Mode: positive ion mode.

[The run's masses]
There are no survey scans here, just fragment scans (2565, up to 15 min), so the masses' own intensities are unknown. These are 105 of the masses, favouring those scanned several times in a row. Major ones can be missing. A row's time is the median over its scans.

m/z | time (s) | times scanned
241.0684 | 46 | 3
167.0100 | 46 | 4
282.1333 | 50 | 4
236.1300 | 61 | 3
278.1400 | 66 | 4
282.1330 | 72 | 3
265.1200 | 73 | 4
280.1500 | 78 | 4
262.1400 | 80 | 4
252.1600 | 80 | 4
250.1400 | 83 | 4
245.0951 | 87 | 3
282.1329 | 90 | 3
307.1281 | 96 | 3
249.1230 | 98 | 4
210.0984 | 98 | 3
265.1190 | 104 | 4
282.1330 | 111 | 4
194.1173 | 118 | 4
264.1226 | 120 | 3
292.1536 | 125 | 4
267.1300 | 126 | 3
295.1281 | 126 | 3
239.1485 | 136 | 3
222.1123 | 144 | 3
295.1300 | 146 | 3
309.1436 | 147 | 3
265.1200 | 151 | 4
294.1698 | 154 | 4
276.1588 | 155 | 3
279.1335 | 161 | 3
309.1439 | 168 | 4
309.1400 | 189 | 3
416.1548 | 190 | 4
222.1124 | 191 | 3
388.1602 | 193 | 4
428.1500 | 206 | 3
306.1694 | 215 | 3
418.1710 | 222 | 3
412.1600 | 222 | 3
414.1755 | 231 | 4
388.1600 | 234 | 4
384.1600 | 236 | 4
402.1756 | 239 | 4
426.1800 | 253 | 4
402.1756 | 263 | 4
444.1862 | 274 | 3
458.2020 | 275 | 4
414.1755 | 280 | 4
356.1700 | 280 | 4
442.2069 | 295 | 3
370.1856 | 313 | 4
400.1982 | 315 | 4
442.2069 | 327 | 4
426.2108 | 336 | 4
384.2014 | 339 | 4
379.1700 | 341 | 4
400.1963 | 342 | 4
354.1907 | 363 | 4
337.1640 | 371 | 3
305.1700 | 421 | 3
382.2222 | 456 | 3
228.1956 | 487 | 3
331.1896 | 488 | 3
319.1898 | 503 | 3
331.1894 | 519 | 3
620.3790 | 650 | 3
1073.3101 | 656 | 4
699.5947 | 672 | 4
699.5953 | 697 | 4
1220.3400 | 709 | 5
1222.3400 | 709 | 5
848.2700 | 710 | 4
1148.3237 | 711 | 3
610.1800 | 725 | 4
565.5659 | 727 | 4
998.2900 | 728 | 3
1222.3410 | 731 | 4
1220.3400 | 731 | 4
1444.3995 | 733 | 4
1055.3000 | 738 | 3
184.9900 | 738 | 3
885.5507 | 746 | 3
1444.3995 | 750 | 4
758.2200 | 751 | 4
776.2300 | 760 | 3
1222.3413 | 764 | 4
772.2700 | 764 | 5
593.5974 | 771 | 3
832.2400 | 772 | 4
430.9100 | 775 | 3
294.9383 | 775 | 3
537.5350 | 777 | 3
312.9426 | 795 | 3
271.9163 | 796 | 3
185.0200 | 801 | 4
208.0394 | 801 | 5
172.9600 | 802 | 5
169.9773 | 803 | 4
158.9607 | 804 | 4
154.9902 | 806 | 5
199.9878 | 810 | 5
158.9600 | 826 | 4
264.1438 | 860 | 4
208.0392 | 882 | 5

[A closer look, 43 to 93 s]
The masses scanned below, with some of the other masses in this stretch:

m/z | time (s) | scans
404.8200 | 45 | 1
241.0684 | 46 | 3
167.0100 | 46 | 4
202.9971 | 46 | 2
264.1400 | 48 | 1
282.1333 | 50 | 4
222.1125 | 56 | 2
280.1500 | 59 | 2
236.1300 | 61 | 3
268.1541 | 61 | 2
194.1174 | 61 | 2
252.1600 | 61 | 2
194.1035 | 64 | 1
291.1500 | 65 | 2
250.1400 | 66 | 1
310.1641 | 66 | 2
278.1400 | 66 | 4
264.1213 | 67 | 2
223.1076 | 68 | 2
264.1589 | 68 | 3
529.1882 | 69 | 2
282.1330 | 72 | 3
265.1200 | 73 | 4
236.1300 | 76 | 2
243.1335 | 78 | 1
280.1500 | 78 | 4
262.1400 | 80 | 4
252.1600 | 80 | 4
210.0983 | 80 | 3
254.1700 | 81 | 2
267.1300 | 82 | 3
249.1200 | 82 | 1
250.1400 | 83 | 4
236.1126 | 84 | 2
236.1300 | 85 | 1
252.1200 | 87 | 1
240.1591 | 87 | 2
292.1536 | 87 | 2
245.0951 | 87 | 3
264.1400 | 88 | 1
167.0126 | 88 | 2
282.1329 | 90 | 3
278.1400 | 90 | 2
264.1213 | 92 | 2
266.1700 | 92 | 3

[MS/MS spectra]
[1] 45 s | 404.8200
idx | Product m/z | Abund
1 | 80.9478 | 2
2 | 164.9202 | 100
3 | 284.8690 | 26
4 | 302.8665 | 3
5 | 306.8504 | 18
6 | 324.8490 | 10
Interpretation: Likely inorganic or metal-containing ion. Confidence 0.80.

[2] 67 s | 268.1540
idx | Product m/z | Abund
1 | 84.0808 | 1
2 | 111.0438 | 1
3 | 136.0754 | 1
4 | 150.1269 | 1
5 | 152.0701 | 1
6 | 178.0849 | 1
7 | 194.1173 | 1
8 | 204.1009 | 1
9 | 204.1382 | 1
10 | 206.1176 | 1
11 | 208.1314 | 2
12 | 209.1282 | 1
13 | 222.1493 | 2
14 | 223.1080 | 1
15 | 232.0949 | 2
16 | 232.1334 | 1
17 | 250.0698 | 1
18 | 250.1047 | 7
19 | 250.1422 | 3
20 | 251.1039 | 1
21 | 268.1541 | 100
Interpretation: The ion is C14H22NO4+.

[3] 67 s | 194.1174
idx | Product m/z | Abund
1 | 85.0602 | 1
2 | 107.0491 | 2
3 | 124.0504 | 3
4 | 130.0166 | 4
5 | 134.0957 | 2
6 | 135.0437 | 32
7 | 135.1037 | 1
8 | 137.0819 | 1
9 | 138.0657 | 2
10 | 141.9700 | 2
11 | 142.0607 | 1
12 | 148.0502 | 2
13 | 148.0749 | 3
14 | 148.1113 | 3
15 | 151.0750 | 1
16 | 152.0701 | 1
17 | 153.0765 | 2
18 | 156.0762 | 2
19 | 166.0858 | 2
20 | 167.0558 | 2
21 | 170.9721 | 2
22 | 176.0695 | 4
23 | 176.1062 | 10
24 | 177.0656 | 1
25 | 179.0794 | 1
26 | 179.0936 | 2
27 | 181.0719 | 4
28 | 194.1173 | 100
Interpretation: Likely formula C11H15NO2 ([M+H]+, ion C11H16NO2+). A better scan would help confirm this. Confidence 0.76.
Fragment ions: 194.1173 = precursor; 176.1062 = C11H14NO+ (H2O lost); 166.0858 = C9H12NO2+ (C2H4 lost); 148.1113 = C10H14N+ (CH2O2 lost); 148.0749 = C9H10NO+ (C2H6O lost); 135.0437 = C8H7O2+ (C3H9N lost); 134.0957 = C9H12N+ (C2H4O2 lost); 107.0491 = C7H7O+ (C4H9NO lost)

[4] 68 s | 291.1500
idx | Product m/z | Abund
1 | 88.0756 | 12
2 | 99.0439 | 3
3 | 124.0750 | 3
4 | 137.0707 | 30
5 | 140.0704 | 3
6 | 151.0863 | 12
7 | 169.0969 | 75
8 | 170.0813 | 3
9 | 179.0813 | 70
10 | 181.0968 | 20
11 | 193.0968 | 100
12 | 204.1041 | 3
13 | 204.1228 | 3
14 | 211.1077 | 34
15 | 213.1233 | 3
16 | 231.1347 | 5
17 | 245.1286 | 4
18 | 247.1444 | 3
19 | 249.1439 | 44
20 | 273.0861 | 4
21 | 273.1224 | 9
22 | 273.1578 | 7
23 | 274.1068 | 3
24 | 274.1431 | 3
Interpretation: Small ions: 169.0969 C8H13N2O2+, 88.0756 C4H10NO+. Formula: undetermined. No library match.

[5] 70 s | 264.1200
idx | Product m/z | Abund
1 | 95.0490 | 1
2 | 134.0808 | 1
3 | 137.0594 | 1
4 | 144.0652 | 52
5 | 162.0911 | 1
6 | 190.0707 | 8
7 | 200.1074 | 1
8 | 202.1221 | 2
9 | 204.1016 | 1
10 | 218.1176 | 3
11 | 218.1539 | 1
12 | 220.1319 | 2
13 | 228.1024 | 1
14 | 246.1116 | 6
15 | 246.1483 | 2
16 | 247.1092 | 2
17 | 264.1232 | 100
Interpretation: Likely formula C14H17NO4 ([M+H]+, ion C14H18NO4+). Confidence 0.76.
Chance of each structure for C14H17NO4 [M+H]+: 2-morpholin-4-yl-4-oxo-4-phenylbutanoic acid, O=C(CC(C(=O)O)N1CCOCC1)c1ccccc1 (0.32); not listed (0.68)
Fragment ions: 264.1232 = precursor; 246.1116 = C14H16NO3+ (H2O lost); 218.1176 = C13H16NO2+ (CH2O2 lost); 144.0652 = C6H10NO3+

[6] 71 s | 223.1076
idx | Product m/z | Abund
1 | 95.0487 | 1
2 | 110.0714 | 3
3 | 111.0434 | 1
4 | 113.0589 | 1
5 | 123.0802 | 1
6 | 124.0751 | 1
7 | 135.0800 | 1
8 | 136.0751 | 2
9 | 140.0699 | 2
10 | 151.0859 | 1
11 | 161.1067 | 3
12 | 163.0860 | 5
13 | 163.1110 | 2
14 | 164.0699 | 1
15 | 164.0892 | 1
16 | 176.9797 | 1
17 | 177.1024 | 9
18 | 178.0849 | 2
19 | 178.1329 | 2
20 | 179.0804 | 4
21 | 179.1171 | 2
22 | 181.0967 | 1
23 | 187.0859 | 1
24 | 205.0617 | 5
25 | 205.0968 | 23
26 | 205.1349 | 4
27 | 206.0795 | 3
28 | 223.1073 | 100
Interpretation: Likely formula C11H14N2O3 ([M+H]+, ion C11H15N2O3+). Confidence 0.73.
Fragment ions: 223.1073 = precursor; 205.0968 = C11H13N2O2+ (H2O lost); 187.0859 = C11H11N2O+ (2 H2O lost); 181.0967 = C9H13N2O2+ (C2H2O lost); 179.1171 = C10H15N2O+ (CO2 lost); 179.0804 = C9H11N2O2+ (C2H4O lost); 177.1024 = C10H13N2O+ (CH2O2 lost); 164.0699 = C9H10NO2+ (C2H5NO lost); 163.0860 = C9H11N2O+ (C2H4O2 lost); 161.1067 = C10H13N2+ (CH2O3 lost); 151.0859 = C8H11N2O+ (C3H4O2 lost); 140.0699 = C7H10NO2+ (C4H5NO lost); 136.0751 = C8H10NO+ (C3H5NO2 lost); 135.0800 = C9H11O+ (C2H4N2O2 lost); 124.0751 = C7H10NO+ (C4H5NO2 lost); 123.0802 = C8H11O+; 113.0589 = C6H9O2+; 111.0434 = C6H7O2+; 95.0487 = C6H7O+

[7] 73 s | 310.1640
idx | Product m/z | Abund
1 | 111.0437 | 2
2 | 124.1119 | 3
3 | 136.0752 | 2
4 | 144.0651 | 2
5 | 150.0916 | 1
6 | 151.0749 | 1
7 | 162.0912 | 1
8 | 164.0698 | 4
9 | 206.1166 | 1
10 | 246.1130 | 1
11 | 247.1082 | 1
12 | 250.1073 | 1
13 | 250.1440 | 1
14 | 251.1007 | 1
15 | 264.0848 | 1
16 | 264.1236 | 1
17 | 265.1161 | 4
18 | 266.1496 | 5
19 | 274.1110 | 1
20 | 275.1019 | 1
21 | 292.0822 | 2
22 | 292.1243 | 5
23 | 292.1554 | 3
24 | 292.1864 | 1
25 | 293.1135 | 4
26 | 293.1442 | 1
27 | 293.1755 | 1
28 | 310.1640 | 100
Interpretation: Ion formula probably C16H24NO5+. This ion alone may not settle the call.

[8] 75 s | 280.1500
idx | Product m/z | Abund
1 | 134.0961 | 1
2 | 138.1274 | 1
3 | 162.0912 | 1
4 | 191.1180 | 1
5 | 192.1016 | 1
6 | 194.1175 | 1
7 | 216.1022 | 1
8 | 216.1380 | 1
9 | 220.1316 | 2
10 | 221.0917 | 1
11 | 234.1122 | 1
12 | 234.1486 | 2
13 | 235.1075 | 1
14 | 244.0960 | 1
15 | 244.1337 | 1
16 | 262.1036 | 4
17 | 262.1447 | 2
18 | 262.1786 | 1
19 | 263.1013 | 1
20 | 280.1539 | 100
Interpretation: Small ions: 138.1274 C9H16N+. Formula: undetermined. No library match.

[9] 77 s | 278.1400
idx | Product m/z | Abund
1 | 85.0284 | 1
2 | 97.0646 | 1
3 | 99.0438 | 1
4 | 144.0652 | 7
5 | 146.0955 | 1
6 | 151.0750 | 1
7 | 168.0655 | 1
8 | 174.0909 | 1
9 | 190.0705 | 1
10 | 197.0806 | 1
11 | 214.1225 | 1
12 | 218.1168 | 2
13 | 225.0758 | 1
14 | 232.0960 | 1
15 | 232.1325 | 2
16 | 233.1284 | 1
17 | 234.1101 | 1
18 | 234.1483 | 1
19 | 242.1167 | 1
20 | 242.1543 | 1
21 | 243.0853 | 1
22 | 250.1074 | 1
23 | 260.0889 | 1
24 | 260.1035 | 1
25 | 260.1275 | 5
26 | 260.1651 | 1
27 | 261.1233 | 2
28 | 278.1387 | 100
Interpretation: Ion formula probably C15H20NO4+. Confidence 0.79.
Fragment ions: 278.1387 = precursor; 260.1275 = C15H18NO3+ (H2O lost); 250.1074 = C13H16NO4+ (C2H4 lost); 242.1167 = C15H16NO2+ (2 H2O lost); 234.1483 = C14H20NO2+ (CO2 lost); 232.1325 = C14H18NO2+ (CH2O2 lost); 232.0960 = C13H14NO3+ (C2H6O lost); 218.1168 = C13H16NO2+ (C2H4O2 lost); 214.1225 = C14H16NO+ (CH2O2 + H2O lost); 197.0806 = C10H13O4+ (C5H7N lost); 174.0909 = C11H12NO+; 168.0655 = C8H10NO3+; 151.0750 = C9H11O2+; 146.0955 = C10H12N+; 144.0652 = C6H10NO3+; 99.0438 = C5H7O2+; 97.0646 = C6H9O+; 85.0284 = C4H5O2+

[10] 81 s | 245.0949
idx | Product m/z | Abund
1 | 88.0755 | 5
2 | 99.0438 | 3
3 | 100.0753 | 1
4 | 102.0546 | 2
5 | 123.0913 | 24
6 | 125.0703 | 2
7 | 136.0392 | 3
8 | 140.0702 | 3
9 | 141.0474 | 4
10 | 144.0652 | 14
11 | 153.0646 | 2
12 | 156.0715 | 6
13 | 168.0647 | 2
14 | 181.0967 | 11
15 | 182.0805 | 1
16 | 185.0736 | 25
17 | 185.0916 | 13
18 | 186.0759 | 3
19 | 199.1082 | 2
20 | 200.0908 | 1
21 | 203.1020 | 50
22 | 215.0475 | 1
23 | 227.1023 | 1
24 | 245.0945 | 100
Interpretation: Ion formula probably C10H17N2O3S+. A better scan would help confirm this. Confidence 0.78.
Fragment ions: 245.0945 = precursor; 185.0916 = C8H13N2O3+ (C2H4S lost); 185.0736 = C8H13N2OS+ (C2H4O2 lost); 181.0967 = C9H13N2O2+ (CH4OS lost); 153.0646 = C7H9N2O2+ (C3H8OS lost); 144.0652 = C6H10NO3+; 141.0474 = C6H9N2S+; 140.0702 = C7H10NO2+; 136.0392 = C7H6NO2+; 125.0703 = C6H9N2O+; 123.0913 = C7H11N2+; 99.0438 = C5H7O2+; 88.0755 = C4H10NO+

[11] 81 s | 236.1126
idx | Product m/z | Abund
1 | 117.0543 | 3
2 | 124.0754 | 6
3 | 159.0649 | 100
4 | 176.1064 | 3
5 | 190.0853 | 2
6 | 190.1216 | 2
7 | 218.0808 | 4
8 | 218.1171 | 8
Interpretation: Likely triacetin, CC(=O)OCC(COC(C)=O)OC(C)=O (C9H14O6, [M+NH4]+). Confidence 0.81.
Chance of each structure for C9H14O6 [M+NH4]+: triacetin, CC(=O)OCC(COC(C)=O)OC(C)=O (0.81); 1,1-diacetyloxypropan-2-yl acetate, CC(=O)OC(C)C(OC(C)=O)OC(C)=O (0.04); not listed (0.15)
Fragment ions: 159.0649 = C7H11O4+ (C2H7NO2 lost)

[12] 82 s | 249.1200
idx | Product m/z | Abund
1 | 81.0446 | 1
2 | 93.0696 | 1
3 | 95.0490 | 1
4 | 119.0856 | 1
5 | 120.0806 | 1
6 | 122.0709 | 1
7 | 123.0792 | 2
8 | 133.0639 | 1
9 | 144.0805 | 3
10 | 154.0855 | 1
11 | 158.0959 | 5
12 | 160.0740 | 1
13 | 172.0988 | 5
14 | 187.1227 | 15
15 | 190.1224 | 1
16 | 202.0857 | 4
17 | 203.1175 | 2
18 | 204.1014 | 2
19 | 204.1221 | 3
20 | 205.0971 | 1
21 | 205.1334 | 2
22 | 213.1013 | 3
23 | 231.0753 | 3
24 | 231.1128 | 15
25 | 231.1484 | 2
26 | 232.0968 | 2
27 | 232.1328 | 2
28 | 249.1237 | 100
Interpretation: Small ions: 154.0855 C8H12NO2+. Formula: undetermined. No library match.

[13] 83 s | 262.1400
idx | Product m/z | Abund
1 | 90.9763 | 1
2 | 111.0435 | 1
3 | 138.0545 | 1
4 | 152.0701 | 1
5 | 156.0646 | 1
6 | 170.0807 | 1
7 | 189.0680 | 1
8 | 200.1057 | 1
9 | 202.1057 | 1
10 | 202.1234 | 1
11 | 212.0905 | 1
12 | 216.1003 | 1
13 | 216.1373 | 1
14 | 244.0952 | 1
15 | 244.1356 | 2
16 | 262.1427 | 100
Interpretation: Small ions: 170.0807 C8H12NO3+, 152.0701 C8H10NO2+, 138.0545 C7H8NO2+, 111.0435 C6H7O2+. Formula: undetermined. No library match.

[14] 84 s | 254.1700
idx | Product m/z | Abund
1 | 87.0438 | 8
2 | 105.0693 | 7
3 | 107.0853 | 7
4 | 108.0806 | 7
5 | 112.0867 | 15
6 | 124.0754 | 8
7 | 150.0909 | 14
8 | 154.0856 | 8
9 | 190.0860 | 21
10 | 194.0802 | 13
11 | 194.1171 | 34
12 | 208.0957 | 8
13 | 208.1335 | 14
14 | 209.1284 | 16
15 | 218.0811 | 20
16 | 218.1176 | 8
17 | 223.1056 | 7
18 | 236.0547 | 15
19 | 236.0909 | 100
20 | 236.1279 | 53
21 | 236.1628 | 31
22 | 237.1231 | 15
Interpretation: Small ions: 112.0867 C5H10N3+, 108.0806 C7H10N+, 107.0853 C8H11+, 105.0693 C8H9+. Formula: undetermined. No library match.

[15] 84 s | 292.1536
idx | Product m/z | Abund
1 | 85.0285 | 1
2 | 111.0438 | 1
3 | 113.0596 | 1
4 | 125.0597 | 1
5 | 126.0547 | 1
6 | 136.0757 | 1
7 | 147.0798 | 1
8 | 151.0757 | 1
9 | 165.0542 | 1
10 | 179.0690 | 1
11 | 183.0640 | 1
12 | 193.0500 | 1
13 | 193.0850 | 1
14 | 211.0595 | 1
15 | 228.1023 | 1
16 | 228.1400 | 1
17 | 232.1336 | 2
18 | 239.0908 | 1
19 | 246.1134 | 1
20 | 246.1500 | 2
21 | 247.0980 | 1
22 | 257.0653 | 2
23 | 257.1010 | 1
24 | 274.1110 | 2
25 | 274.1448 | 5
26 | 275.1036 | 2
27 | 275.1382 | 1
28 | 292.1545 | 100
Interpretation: Ion formula probably C16H22NO4+. A better scan would help confirm this.

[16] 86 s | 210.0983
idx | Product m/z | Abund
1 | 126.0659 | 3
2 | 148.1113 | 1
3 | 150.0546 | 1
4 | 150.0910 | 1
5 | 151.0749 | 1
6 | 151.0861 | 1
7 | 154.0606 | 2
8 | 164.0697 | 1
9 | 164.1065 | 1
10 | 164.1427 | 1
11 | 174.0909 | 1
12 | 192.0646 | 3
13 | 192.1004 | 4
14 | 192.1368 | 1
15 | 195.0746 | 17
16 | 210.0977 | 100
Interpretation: Likely formula C8H11N5O2 ([M+H]+, ion C8H12N5O2+). Confidence 0.87. Class: Imidazopyrimidines.
Chance of each structure for C8H11N5O2 [M+H]+: 8-Aminocaffeine, Cn1c(=O)c2c(nc(N)n2C)n(C)c1=O (0.07); 8-hydroxy-6-imino-1,3,9-trimethylpurin-2-one, Cn1c(=N)c2nc(O)n(C)c2n(C)c1=O (0.05); 2-amino-6-methoxy-7,9-dimethylpurin-8-one, COc1nc(N)nc2c1n(C)c(=O)n2C (0.04); not listed (0.84)
Fragment ions: 210.0977 = precursor; 195.0746 = C7H9N5O2+•; 192.0646 = C8H8N4O2+•; 154.0606 = C6H8N3O2+ (C2H4N2 lost); 126.0659 = C5H8N3O+ (C3H4N2O lost)

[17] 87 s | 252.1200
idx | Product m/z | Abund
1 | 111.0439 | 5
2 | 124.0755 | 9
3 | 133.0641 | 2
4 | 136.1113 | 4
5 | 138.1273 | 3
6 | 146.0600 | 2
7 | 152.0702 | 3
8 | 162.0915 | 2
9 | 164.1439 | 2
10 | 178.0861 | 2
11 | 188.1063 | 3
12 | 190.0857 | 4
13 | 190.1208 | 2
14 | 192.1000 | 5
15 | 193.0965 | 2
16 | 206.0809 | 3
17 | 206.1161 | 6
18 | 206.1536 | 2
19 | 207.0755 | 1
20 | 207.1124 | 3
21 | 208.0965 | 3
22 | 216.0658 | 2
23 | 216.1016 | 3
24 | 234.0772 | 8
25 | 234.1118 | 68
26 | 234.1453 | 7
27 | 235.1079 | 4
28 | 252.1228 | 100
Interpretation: Ion formula probably C13H18NO4+. Confidence 0.79.
Fragment ions: 252.1228 = precursor; 234.1118 = C13H16NO3+ (H2O lost); 216.1016 = C13H14NO2+ (2 H2O lost); 206.0809 = C11H12NO3+ (C2H6O lost); 190.0857 = C11H12NO2+ (C2H6O2 lost); 188.1063 = C12H14NO+ (CH2O2 + H2O lost); 136.1113 = C9H14N+; 124.0755 = C7H10NO+; 111.0439 = C6H7O2+

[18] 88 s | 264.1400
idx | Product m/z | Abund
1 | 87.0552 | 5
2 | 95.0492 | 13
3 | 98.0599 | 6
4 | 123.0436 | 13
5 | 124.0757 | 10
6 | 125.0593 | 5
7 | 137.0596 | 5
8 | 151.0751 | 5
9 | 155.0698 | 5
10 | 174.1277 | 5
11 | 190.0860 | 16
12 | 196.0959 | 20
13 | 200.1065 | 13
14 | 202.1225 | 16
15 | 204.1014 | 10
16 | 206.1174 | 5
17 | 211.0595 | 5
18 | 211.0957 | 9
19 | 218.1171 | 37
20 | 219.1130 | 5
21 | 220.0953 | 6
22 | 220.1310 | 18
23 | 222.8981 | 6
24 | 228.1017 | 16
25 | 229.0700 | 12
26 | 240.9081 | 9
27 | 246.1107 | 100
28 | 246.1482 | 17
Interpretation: Small ions: 174.1277 C12H16N+, 124.0757 C7H10NO+, 98.0599 C5H8NO+, 95.0492 C6H7O+. Formula: undetermined. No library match.

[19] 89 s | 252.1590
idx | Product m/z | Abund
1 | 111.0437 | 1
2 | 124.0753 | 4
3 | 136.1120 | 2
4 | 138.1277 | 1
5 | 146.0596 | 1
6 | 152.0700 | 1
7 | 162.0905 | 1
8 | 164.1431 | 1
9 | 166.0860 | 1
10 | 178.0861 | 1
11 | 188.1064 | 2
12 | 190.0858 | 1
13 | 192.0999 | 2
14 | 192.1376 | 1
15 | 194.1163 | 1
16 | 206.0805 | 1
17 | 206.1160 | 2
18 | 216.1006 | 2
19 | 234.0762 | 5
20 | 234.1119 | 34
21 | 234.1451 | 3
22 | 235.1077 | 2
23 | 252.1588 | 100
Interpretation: Ion formula probably C14H22NO3+.

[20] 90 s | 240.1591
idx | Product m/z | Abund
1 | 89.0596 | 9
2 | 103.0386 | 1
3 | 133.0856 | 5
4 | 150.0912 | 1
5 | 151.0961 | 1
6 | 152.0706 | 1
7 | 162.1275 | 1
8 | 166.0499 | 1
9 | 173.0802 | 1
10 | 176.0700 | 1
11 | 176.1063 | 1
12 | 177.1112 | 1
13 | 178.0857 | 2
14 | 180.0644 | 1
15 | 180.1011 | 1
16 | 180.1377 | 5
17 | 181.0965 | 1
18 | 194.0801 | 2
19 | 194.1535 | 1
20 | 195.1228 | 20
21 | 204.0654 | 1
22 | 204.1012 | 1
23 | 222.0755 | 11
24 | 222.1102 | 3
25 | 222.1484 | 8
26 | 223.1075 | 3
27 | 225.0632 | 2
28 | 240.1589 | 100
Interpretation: The ion is C13H22NO3+. A better scan would help confirm this.

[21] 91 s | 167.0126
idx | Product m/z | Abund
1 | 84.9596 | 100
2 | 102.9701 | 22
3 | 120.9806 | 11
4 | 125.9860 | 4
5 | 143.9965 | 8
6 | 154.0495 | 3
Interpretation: Likely inorganic or metal-containing ion. Confidence 0.80.

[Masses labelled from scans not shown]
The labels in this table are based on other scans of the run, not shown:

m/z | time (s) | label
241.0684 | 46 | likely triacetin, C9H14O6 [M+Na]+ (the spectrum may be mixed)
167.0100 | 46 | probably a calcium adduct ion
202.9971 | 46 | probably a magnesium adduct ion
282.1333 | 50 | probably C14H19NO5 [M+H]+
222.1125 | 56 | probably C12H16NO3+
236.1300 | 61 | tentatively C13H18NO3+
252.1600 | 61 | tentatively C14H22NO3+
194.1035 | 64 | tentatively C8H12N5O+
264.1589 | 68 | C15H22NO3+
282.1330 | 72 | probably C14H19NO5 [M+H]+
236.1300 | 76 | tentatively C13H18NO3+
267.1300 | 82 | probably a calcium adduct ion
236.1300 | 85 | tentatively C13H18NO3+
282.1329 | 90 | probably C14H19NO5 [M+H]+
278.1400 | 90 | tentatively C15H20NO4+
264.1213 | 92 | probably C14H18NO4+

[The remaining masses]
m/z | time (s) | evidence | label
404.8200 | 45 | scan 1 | probably an inorganic or metal-containing ion
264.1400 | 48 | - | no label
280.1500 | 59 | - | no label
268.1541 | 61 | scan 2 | probably C14H22NO4+
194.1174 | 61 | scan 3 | probably C11H15NO2 [M+H]+
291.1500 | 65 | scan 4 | no label
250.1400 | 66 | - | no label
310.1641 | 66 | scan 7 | tentatively C16H24NO5+
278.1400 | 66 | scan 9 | tentatively C15H20NO4+
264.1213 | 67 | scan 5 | probably C14H17NO4 [M+H]+
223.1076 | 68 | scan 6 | probably C11H14N2O3 [M+H]+
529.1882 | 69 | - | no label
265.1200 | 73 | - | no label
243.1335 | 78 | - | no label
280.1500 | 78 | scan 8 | no label
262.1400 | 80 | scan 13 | no label
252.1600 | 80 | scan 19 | tentatively C14H22NO3+
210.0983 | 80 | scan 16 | probably C8H11N5O2 [M+H]+
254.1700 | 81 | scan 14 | no label
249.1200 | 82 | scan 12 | no label
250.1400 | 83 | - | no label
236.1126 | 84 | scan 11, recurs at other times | likely triacetin, C9H14O6 [M+NH4]+ (perhaps background, or a peak's tail)
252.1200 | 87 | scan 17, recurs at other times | tentatively C13H18NO4+ (perhaps background, or a peak's tail)
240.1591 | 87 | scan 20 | probably C13H22NO3+
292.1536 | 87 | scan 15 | tentatively C16H22NO4+
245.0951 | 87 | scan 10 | tentatively C10H17N2O3S+
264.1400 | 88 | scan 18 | no label
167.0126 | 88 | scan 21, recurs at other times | probably an inorganic or metal-containing ion (perhaps background, or a peak's tail)
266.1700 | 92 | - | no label